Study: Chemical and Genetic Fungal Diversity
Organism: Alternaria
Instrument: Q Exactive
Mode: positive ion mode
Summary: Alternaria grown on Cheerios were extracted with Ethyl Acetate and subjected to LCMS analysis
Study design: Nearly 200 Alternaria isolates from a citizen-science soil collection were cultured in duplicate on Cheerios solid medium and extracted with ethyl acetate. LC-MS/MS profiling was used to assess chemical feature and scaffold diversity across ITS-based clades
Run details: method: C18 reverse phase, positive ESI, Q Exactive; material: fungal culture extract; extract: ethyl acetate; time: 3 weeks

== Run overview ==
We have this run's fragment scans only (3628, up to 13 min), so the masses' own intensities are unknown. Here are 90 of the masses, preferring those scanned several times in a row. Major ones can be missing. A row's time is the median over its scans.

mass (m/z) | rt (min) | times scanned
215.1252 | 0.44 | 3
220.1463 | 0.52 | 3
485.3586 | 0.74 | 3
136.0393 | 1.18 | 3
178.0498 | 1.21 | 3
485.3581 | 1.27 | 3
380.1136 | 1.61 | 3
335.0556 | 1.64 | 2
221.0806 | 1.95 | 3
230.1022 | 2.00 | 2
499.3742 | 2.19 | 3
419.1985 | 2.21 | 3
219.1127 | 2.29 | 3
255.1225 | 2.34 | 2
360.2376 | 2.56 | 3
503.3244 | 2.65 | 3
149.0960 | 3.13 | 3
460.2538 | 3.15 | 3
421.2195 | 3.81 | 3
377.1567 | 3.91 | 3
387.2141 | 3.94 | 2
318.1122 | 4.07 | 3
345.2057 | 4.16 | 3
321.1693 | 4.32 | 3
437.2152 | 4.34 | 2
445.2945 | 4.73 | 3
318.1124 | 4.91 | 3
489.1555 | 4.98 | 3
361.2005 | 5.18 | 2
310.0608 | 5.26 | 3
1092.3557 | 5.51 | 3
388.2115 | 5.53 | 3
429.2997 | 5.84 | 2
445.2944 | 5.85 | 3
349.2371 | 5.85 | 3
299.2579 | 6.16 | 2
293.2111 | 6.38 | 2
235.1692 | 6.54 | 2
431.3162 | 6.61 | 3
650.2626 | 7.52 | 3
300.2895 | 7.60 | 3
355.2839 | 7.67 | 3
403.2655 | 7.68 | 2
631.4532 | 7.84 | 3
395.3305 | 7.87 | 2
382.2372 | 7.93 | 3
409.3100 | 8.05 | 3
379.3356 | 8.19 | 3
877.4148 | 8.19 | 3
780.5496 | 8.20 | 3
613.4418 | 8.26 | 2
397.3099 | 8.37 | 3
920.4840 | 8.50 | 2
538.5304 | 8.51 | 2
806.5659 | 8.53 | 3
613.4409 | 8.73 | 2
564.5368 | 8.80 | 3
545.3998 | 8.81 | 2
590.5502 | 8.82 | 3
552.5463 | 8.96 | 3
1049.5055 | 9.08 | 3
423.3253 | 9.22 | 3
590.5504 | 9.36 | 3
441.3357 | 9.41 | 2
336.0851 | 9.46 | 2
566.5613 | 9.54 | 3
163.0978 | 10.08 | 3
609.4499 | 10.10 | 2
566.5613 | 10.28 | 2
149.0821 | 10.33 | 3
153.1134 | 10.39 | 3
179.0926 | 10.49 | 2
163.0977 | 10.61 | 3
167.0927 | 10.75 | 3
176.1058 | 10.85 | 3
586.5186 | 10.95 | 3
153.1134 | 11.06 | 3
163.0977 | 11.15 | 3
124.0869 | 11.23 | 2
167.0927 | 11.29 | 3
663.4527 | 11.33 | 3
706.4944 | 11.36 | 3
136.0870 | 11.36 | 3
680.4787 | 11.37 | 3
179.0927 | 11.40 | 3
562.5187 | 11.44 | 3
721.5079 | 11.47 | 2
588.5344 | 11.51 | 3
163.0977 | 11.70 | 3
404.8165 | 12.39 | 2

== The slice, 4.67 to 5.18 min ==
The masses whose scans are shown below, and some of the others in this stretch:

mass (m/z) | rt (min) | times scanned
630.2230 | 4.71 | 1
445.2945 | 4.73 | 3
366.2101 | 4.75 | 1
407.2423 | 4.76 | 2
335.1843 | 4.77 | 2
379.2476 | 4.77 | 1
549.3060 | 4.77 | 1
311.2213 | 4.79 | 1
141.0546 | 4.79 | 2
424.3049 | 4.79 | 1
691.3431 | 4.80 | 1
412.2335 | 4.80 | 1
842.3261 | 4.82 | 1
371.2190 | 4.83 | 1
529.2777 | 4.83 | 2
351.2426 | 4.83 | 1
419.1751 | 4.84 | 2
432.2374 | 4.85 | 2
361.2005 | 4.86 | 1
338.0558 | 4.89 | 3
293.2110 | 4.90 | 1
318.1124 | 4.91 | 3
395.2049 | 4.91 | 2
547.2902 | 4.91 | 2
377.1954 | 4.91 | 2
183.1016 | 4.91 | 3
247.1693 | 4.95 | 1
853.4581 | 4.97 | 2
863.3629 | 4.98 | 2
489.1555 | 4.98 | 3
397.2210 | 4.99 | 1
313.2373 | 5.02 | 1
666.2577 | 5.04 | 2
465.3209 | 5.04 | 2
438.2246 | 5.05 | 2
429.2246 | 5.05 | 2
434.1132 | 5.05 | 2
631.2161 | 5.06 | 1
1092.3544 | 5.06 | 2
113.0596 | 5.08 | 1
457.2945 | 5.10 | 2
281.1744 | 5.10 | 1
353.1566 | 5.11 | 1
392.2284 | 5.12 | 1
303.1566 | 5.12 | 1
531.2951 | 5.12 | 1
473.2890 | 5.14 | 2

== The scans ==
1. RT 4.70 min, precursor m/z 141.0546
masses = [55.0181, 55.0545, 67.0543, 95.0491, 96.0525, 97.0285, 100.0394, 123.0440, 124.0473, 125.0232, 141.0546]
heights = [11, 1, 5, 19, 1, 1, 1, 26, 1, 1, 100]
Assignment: Ion formula C7H9O3+; adduct and structure open. Estimated probability 1.00.
Peak assignments:
- 55.0181 = C3H3O+ (C4H6O2 lost)
- 67.0543 = C5H7+ (C2H2O3 lost)
- 95.0491 = C6H7O+ (CH2O2 lost)
- 123.0440 = C7H7O2+ (H2O lost)
- 141.0546 = precursor

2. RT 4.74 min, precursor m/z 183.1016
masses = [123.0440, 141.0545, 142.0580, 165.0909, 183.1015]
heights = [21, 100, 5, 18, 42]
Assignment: C10H15O3+; most likely C10H14O3 as [M+H]+. No structure assigned. Estimated probability 0.97.
Chance of each structure for C10H14O3 [M+H]+:
- CC1CCC2=C(CC(O)CC2=O)O1 (in silico) 0.06
- CC1CCC2=C(O1)C(O)CCC2=O (in silico) 0.06
- CC(C)C1CC2=C(OCCO2)C1=O 0.03
- Phomopone A, CC1CCC2=C(CCC(O)C2=O)O1 0.03
- CC1CC(O)C2=C(CCCC2=O)O1 (in silico) 0.03
- not listed 0.79
Peak assignments:
- 123.0440 = C7H7O2+ (C3H8O lost)
- 141.0545 = C7H9O3+ (C3H6 lost)
- 165.0909 = C10H13O2+ (H2O lost)
- 183.1015 = precursor

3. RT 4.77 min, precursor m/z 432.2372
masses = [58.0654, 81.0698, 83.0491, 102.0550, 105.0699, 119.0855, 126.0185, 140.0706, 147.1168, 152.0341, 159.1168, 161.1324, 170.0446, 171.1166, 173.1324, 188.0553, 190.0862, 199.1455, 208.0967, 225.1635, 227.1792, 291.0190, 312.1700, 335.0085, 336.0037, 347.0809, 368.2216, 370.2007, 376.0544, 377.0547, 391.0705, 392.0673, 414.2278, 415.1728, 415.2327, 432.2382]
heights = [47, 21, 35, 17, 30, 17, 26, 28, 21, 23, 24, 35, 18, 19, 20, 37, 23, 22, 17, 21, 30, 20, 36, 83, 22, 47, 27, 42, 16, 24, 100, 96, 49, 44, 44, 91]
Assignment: Tentative composition C24H34NO6+. A better scan would help confirm this. Estimated probability 0.71.
Peak assignments:
- 58.0654 = C3H8N+
- 81.0698 = C6H9+
- 83.0491 = C5H7O+
- 102.0550 = C4H8NO2+
- 105.0699 = C8H9+
- 119.0855 = C9H11+
- 126.0185 = C5H4NO3+
- 140.0706 = C7H10NO2+
- 147.1168 = C11H15+
- 152.0341 = C7H6NO3+
- 159.1168 = C12H15+
- 161.1324 = C12H17+
- 170.0446 = C7H8NO4+
- 171.1166 = C13H15+
- 173.1324 = C13H17+
- 188.0553 = C7H10NO5+
- 190.0862 = C11H12NO2+
- 208.0967 = C11H14NO3+
- 225.1635 = C17H21+
- 227.1792 = C17H23+
- 368.2216 = C23H30NO3+ (CH2O2 + H2O lost)
- 370.2007 = C22H28NO4+ (C2H6O2 lost)
- 414.2278 = C24H32NO5+ (H2O lost)
- 432.2382 = precursor

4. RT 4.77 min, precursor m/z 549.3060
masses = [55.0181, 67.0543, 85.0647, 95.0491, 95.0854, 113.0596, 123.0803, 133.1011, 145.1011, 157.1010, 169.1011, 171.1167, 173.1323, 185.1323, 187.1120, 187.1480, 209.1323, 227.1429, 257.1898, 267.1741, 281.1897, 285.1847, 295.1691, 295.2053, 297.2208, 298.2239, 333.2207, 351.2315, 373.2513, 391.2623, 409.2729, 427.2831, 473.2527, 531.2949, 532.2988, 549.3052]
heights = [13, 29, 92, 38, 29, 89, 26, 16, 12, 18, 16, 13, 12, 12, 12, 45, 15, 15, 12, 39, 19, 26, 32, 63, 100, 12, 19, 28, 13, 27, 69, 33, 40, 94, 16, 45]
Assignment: C30H45O9+; most likely C30H44O9 as [M+H]+. No structure assigned. Estimated probability 0.84. Likely class: Steroids and steroid derivatives.
Peak assignments:
- 55.0181 = C3H3O+
- 67.0543 = C5H7+
- 85.0647 = C5H9O+
- 95.0491 = C6H7O+
- 95.0854 = C7H11+
- 113.0596 = C6H9O2+
- 123.0803 = C8H11O+
- 133.1011 = C10H13+
- 145.1011 = C11H13+
- 157.1010 = C12H13+
- 169.1011 = C13H13+
- 171.1167 = C13H15+
- 173.1323 = C13H17+
- 185.1323 = C14H17+
- 187.1120 = C13H15O+
- 187.1480 = C14H19+
- 209.1323 = C16H17+
- 227.1429 = C16H19O+
- 257.1898 = C18H25O+
- 267.1741 = C19H23O+
- 281.1897 = C20H25O+
- 285.1847 = C19H25O2+
- 295.1691 = C20H23O2+
- 295.2053 = C21H27O+
- 297.2208 = C21H29O+
- 351.2315 = C24H31O2+
- 373.2513 = C27H33O+
- 391.2623 = C27H35O2+
- 409.2729 = C27H37O3+
- 427.2831 = C27H39O4+
- 473.2527 = C27H37O7+ (C3H8O2 lost)
- 531.2949 = C30H43O8+ (H2O lost)
- 549.3052 = precursor

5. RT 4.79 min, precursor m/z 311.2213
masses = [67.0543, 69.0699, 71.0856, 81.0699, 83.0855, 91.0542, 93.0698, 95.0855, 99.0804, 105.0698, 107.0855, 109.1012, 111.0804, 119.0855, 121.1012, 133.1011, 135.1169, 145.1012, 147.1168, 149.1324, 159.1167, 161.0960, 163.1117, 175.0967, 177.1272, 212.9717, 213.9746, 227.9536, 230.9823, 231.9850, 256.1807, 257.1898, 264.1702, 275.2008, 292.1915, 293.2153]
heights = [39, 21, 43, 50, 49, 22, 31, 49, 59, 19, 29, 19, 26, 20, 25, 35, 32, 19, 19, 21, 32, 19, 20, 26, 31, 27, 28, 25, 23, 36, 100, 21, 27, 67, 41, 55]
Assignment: Ion formula C18H31O4+; adduct and structure open. Estimated probability 1.00.
Peak assignments:
- 67.0543 = C5H7+
- 69.0699 = C5H9+
- 71.0856 = C5H11+
- 81.0699 = C6H9+
- 83.0855 = C6H11+
- 91.0542 = C7H7+
- 93.0698 = C7H9+
- 95.0855 = C7H11+
- 99.0804 = C6H11O+
- 105.0698 = C8H9+
- 107.0855 = C8H11+
- 109.1012 = C8H13+
- 111.0804 = C7H11O+
- 119.0855 = C9H11+
- 133.1011 = C10H13+
- 135.1169 = C10H15+
- 145.1012 = C11H13+
- 147.1168 = C11H15+
- 149.1324 = C11H17+
- 159.1167 = C12H15+
- 161.0960 = C11H13O+
- 163.1117 = C11H15O+
- 175.0967 = C8H15O4+
- 177.1272 = C12H17O+
- 257.1898 = C18H25O+ (3 H2O lost)
- 275.2008 = C18H27O2+ (2 H2O lost)

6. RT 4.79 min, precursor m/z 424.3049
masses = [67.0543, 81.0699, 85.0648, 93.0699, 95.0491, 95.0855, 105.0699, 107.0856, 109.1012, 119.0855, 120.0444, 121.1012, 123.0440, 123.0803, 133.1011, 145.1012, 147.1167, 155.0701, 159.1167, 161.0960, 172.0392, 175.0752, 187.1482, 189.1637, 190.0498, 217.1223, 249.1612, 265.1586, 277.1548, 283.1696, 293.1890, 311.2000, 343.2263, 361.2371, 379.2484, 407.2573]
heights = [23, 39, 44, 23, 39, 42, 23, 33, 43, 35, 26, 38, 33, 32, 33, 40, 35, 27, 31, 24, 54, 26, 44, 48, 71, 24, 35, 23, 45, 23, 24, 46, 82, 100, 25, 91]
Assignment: Tentative composition C24H42NO5+. Estimated probability 0.81.
Peak assignments:
- 67.0543 = C5H7+
- 81.0699 = C6H9+
- 85.0648 = C5H9O+
- 93.0699 = C7H9+
- 95.0491 = C6H7O+
- 95.0855 = C7H11+
- 105.0699 = C8H9+
- 107.0856 = C8H11+
- 109.1012 = C8H13+
- 119.0855 = C9H11+
- 123.0440 = C7H7O2+
- 123.0803 = C8H11O+
- 133.1011 = C10H13+
- 145.1012 = C11H13+
- 147.1167 = C11H15+
- 155.0701 = C8H11O3+
- 159.1167 = C12H15+
- 161.0960 = C11H13O+
- 172.0392 = C10H6NO2+
- 175.0752 = C11H11O2+
- 187.1482 = C14H19+
- 189.1637 = C14H21+
- 190.0498 = C10H8NO3+
- 217.1223 = C14H17O2+
- 293.1890 = C21H25O+
- 311.2000 = C21H27O2+
- 343.2263 = C22H31O3+
- 361.2371 = C22H33O4+
- 379.2484 = C22H35O5+ (C2H7N lost)

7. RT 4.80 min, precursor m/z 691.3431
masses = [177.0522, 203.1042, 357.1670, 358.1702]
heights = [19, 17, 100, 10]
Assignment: Candidate ion formulas, none certain: C38H52NaO10+, score 0.23. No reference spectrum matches.

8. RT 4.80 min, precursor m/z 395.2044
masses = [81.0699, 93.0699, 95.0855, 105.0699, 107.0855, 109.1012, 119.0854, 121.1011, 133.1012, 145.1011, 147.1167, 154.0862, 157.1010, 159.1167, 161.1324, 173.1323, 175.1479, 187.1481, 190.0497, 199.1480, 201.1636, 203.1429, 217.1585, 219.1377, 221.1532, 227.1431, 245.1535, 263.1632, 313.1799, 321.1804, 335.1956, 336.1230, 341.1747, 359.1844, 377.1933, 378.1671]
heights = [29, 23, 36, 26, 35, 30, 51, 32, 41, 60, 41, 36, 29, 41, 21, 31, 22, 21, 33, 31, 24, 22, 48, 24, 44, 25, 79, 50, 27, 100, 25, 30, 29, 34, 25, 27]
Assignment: Tentative composition C21H31O7+. A better scan would help confirm this. Estimated probability 0.73.
Chance of each structure for C21H30O7 [M+H]+:
- Emerone C, Cc1oc(=O)c2c(c1C)OC1(C)C(C2)C(C)C(C)(O)OC1C(O)C(=O)C(C)C 0.24
- not listed 0.76
Peak assignments:
- 81.0699 = C6H9+
- 93.0699 = C7H9+
- 95.0855 = C7H11+
- 105.0699 = C8H9+
- 107.0855 = C8H11+
- 109.1012 = C8H13+
- 119.0854 = C9H11+
- 133.1012 = C10H13+
- 145.1011 = C11H13+
- 147.1167 = C11H15+
- 157.1010 = C12H13+
- 159.1167 = C12H15+
- 161.1324 = C12H17+
- 173.1323 = C13H17+
- 175.1479 = C13H19+
- 187.1481 = C14H19+
- 199.1480 = C15H19+
- 201.1636 = C15H21+
- 203.1429 = C14H19O+
- 217.1585 = C15H21O+
- 219.1377 = C14H19O2+
- 221.1532 = C14H21O2+
- 227.1431 = C16H19O+
- 245.1535 = C16H21O2+
- 263.1632 = C16H23O3+
- 313.1799 = C20H25O3+
- 341.1747 = C21H25O4+ (3 H2O lost)
- 359.1844 = C21H27O5+ (2 H2O lost)

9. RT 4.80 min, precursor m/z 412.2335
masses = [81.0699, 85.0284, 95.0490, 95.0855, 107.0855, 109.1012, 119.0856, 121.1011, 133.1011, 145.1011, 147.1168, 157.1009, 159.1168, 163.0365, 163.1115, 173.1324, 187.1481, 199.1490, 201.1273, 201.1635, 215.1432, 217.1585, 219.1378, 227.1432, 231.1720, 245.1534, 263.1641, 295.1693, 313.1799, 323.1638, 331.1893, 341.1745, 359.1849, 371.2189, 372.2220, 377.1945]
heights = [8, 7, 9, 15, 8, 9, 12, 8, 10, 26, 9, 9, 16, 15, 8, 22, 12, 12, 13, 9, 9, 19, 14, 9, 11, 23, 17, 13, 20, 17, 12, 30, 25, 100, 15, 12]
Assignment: C21H34NO7+; most likely C21H30O7 as [M+NH4]+. No structure assigned. Estimated probability 0.80.
Peak assignments:
- 81.0699 = C6H9+
- 85.0284 = C4H5O2+
- 95.0490 = C6H7O+
- 95.0855 = C7H11+
- 107.0855 = C8H11+
- 109.1012 = C8H13+
- 119.0856 = C9H11+
- 133.1011 = C10H13+
- 145.1011 = C11H13+
- 147.1168 = C11H15+
- 157.1009 = C12H13+
- 159.1168 = C12H15+
- 163.1115 = C11H15O+
- 173.1324 = C13H17+
- 187.1481 = C14H19+
- 199.1490 = C15H19+
- 201.1273 = C14H17O+
- 201.1635 = C15H21+
- 215.1432 = C15H19O+
- 217.1585 = C15H21O+
- 219.1378 = C14H19O2+
- 245.1534 = C16H21O2+
- 263.1641 = C16H23O3+
- 295.1693 = C20H23O2+
- 313.1799 = C20H25O3+
- 323.1638 = C21H23O3+
- 331.1893 = C20H27O4+
- 341.1745 = C21H25O4+
- 359.1849 = C21H27O5+ (2 H2O + NH3 lost)
- 377.1945 = C21H29O6+ (H2O + NH3 lost)

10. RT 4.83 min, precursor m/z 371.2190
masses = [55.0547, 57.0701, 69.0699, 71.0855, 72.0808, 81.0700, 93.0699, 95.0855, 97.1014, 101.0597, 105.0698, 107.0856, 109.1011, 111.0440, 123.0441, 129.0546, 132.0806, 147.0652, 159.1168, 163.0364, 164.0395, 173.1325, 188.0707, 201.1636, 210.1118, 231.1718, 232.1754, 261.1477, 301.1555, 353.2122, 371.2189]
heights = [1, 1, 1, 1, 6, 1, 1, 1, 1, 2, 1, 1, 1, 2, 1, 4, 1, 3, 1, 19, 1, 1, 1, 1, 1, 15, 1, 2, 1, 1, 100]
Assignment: C21H32NaO4+; most likely C21H32O4 as [M+Na]+. No structure assigned. Estimated probability 0.83.
Chance of each structure for C21H32O4 [M+Na]+:
- ACTG toxin B, CC(C)=CCC=C(C)C1CCC(C)(O)C1CC1=C(O)CCC(O)C1=O 0.04
- CC(C)=CCCC(C)C1(O)CCC2(C)OC3=C(CC21)C(=O)C(O)CC3 0.04
- Tricycloalternarene I, CC(C)=CCCC(C)(O)C1CCC2(C)OC3=C(CC12)C(=O)C(O)CC3 0.04
- not listed 0.88
Peak assignments:
- 57.0701 = C4H9+
- 71.0855 = C5H11+
- 81.0700 = C6H9+
- 93.0699 = C7H9+
- 95.0855 = C7H11+
- 101.0597 = C5H9O2+
- 111.0440 = C6H7O2+
- 129.0546 = C6H9O3+
- 147.0652 = C6H11O4+
- 163.0364 = C7H8NaO3+
- 231.1718 = C14H24NaO+
- 261.1477 = C16H21O3+
- 371.2189 = precursor

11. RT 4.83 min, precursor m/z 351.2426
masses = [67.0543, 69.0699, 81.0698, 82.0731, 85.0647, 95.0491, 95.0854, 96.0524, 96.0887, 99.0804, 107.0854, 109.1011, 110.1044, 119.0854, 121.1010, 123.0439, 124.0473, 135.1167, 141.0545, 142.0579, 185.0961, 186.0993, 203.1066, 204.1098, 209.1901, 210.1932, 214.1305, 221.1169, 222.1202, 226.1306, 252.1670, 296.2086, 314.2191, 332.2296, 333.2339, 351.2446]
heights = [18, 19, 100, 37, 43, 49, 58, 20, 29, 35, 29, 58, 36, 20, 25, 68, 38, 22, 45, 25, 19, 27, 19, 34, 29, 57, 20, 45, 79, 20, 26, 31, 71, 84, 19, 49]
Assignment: By mass alone: 141.0545 C7H9O3+, 135.1167 C10H15+, 123.0439 C7H7O2+, 119.0854 C9H11+, 109.1011 C8H13+, 107.0854 C8H11+, 99.0804 C6H11O+, 95.0854 C7H11+, 95.0491 C6H7O+, 85.0647 C5H9O+, 81.0698 C6H9+, 69.0699 C5H9+, 67.0543 C5H7+. Formula: undetermined. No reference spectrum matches.

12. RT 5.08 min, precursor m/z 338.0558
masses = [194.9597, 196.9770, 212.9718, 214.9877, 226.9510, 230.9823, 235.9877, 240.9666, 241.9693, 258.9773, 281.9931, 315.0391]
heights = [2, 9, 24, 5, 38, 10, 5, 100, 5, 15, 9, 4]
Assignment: Likely inorganic or metal-containing ion. Estimated probability 0.80.

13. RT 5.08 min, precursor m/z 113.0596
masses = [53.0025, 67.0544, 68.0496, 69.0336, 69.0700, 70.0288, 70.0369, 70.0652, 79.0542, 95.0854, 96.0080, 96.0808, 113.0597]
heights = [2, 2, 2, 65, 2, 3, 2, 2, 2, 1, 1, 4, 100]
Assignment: [M+H-H2O]+ of C6H10O3; best candidate, uncertain: (Hydroxyethyl)methacrylate, C=C(C)C(=O)OCCO. Estimated probability 0.67.
Chance of each structure for C6H10O3 [M+H-H2O]+:
- (Hydroxyethyl)methacrylate, C=C(C)C(=O)OCCO 0.67
- not listed 0.33
Peak assignments:
- 69.0336 = C4H5O+ (C2H4O lost)
- 113.0597 = precursor

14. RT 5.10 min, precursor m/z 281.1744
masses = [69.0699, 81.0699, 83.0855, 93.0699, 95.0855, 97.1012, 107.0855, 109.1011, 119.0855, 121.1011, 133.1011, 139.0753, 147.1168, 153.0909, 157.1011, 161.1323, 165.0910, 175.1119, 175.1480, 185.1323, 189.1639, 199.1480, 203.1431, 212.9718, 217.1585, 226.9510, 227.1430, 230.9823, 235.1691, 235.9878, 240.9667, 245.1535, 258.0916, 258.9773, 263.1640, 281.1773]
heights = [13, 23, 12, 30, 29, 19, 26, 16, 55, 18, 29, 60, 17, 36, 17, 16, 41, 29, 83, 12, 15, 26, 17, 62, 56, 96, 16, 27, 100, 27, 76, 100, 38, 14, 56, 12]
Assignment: C16H25O4+; most likely C16H24O4 as [M+H]+. No structure assigned. Estimated probability 0.84.
Peak assignments:
- 69.0699 = C5H9+
- 81.0699 = C6H9+
- 83.0855 = C6H11+
- 93.0699 = C7H9+
- 95.0855 = C7H11+
- 97.1012 = C7H13+
- 107.0855 = C8H11+
- 109.1011 = C8H13+
- 119.0855 = C9H11+
- 133.1011 = C10H13+
- 139.0753 = C8H11O2+
- 147.1168 = C11H15+
- 153.0909 = C9H13O2+
- 161.1323 = C12H17+
- 165.0910 = C10H13O2+
- 175.1119 = C12H15O+
- 175.1480 = C13H19+
- 185.1323 = C14H17+
- 189.1639 = C14H21+ (C2H4O4 lost)
- 199.1480 = C15H19+
- 203.1431 = C14H19O+ (C2H6O3 lost)
- 217.1585 = C15H21O+ (CH2O2 + H2O lost)
- 227.1430 = C16H19O+ (3 H2O lost)
- 235.1691 = C15H23O2+ (CH2O2 lost)
- 245.1535 = C16H21O2+ (2 H2O lost)
- 263.1640 = C16H23O3+ (H2O lost)
- 281.1773 = precursor

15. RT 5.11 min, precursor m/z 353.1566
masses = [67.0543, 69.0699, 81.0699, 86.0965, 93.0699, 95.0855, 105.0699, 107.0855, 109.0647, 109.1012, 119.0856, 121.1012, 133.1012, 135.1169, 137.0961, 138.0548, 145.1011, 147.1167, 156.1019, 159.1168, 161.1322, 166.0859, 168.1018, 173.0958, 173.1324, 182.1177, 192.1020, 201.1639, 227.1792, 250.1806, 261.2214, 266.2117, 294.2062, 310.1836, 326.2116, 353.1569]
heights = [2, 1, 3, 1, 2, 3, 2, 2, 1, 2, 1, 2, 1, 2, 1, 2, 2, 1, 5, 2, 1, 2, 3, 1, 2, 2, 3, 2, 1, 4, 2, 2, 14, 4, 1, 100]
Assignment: Tentative composition C16H26NaO7+. A better scan would help confirm this.

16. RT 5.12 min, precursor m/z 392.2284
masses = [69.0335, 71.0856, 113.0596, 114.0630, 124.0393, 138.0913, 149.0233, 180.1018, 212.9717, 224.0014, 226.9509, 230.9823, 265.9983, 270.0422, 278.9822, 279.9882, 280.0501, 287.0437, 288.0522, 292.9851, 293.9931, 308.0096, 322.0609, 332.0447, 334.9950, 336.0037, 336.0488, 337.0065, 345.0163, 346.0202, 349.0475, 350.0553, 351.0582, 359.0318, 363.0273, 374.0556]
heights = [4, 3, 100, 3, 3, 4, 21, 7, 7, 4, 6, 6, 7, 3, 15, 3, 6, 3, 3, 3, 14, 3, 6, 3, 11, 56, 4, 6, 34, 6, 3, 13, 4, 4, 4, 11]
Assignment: Tentative composition C18H34NO8+. A better scan would help confirm this.

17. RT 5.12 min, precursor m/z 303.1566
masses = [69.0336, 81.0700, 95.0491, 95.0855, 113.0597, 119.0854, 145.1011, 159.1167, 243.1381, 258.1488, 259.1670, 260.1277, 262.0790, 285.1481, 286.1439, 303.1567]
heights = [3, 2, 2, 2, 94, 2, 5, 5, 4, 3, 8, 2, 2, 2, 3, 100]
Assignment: Comes out with scan 14, and together they fit one molecule, C16H24O4, as [M+H]+ there and [M+Na]+ here. Likely CC1CCCC=CC2CC(O)CC2C(O)C=CC(=O)O1 (C16H24O4, [M+Na]+). Estimated probability 0.70.
Chance of each structure for C16H24O4 [M+Na]+:
- CC1CCCC=CC2CC(O)CC2C(O)C=CC(=O)O1 0.70
- CC1CCC2C(C)C(=O)OC34CC23C1CCC(C)(O)O4 0.07
- not listed 0.23
Peak assignments:
- 113.0597 = C6H9O2+
- 145.1011 = C11H13+
- 159.1167 = C12H15+
- 243.1381 = C16H19O2+
- 259.1670 = C15H24NaO2+ (CO2 lost)
- 303.1567 = precursor

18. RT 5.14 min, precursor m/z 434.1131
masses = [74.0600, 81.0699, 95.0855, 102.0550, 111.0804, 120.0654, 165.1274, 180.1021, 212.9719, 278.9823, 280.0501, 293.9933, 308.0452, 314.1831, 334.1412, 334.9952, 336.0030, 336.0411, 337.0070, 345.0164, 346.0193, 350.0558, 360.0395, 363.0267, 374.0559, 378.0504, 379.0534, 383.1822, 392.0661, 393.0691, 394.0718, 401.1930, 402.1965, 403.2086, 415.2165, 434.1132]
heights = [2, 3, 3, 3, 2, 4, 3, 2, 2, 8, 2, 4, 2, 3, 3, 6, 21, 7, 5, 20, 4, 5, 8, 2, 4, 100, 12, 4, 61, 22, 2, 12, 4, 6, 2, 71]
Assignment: Losses from the precursor: C3H6 to 392.0661, C4H8 to 378.0504. Formula: undetermined. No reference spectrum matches.

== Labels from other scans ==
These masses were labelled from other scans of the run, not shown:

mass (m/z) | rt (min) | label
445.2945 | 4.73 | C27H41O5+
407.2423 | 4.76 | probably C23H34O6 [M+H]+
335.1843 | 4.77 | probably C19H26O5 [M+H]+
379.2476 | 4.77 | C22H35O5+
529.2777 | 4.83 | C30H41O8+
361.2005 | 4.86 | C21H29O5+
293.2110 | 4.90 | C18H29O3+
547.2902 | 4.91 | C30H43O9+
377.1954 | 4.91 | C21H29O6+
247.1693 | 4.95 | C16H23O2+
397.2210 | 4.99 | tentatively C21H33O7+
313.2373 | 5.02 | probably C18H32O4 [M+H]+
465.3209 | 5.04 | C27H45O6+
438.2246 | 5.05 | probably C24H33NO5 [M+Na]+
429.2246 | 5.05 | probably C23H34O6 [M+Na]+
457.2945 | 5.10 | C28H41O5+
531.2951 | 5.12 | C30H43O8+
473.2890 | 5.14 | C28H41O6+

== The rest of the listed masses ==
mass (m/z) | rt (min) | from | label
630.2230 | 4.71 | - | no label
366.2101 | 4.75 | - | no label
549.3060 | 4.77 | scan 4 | probably C30H44O9 [M+H]+
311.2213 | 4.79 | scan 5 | C18H31O4+
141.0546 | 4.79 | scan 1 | C7H9O3+
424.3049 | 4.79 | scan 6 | tentatively C24H42NO5+
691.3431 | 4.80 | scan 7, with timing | probably [2M+Na]+ of the molecule that gives 335.1843 (C19H26O5)
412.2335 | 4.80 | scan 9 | probably C21H30O7 [M+NH4]+
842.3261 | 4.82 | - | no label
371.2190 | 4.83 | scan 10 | probably C21H32O4 [M+Na]+
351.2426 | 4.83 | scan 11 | no label
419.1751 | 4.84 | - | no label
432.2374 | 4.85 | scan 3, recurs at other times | tentatively C24H34NO6+ (perhaps background, or a peak's tail)
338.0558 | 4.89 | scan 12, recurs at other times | probably an inorganic or metal-containing ion (perhaps background, or a peak's tail)
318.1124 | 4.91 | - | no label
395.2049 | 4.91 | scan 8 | tentatively C21H31O7+
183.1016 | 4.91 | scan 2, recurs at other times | probably C10H14O3 [M+H]+ (perhaps background, or a peak's tail)
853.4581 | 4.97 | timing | probably [2M+Na]+ of the molecule that gives 438.2246 (C24H33NO5)
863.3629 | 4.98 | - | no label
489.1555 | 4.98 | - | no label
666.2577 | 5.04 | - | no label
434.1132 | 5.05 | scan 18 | no label
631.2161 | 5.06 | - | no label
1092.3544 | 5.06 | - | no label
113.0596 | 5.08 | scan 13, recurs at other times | tentatively (Hydroxyethyl)methacrylate, C6H10O3 [M+H-H2O]+, usually a lab contaminant (perhaps background, or a peak's tail)
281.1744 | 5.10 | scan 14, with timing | probably [M+H]+ of the molecule that gives 303.1566 (likely CC1CCCC=CC2CC(O)CC2C(O)C=CC(=O)O1)
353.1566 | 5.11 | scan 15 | tentatively C16H26NaO7+
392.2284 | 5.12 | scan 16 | tentatively C18H34NO8+
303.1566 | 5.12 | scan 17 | likely CC1CCCC=CC2CC(O)CC2C(O)C=CC(=O)O1, C16H24O4 [M+Na]+

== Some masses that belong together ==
- At 4.77 min, 2 masses probably come from one molecule, C19H26O5: 335.1843 [M+H]+ and 691.3431 [2M+Na]+.
- At 5.05 min, 2 masses probably come from one molecule, C24H33NO5: 438.2246 [M+Na]+ and 853.4581 [2M+Na]+.
- At 5.12 min, 2 masses probably come from one molecule, likely CC1CCCC=CC2CC(O)CC2C(O)C=CC(=O)O1 (C16H24O4): 303.1566 [M+Na]+ and 281.1744 [M+H]+.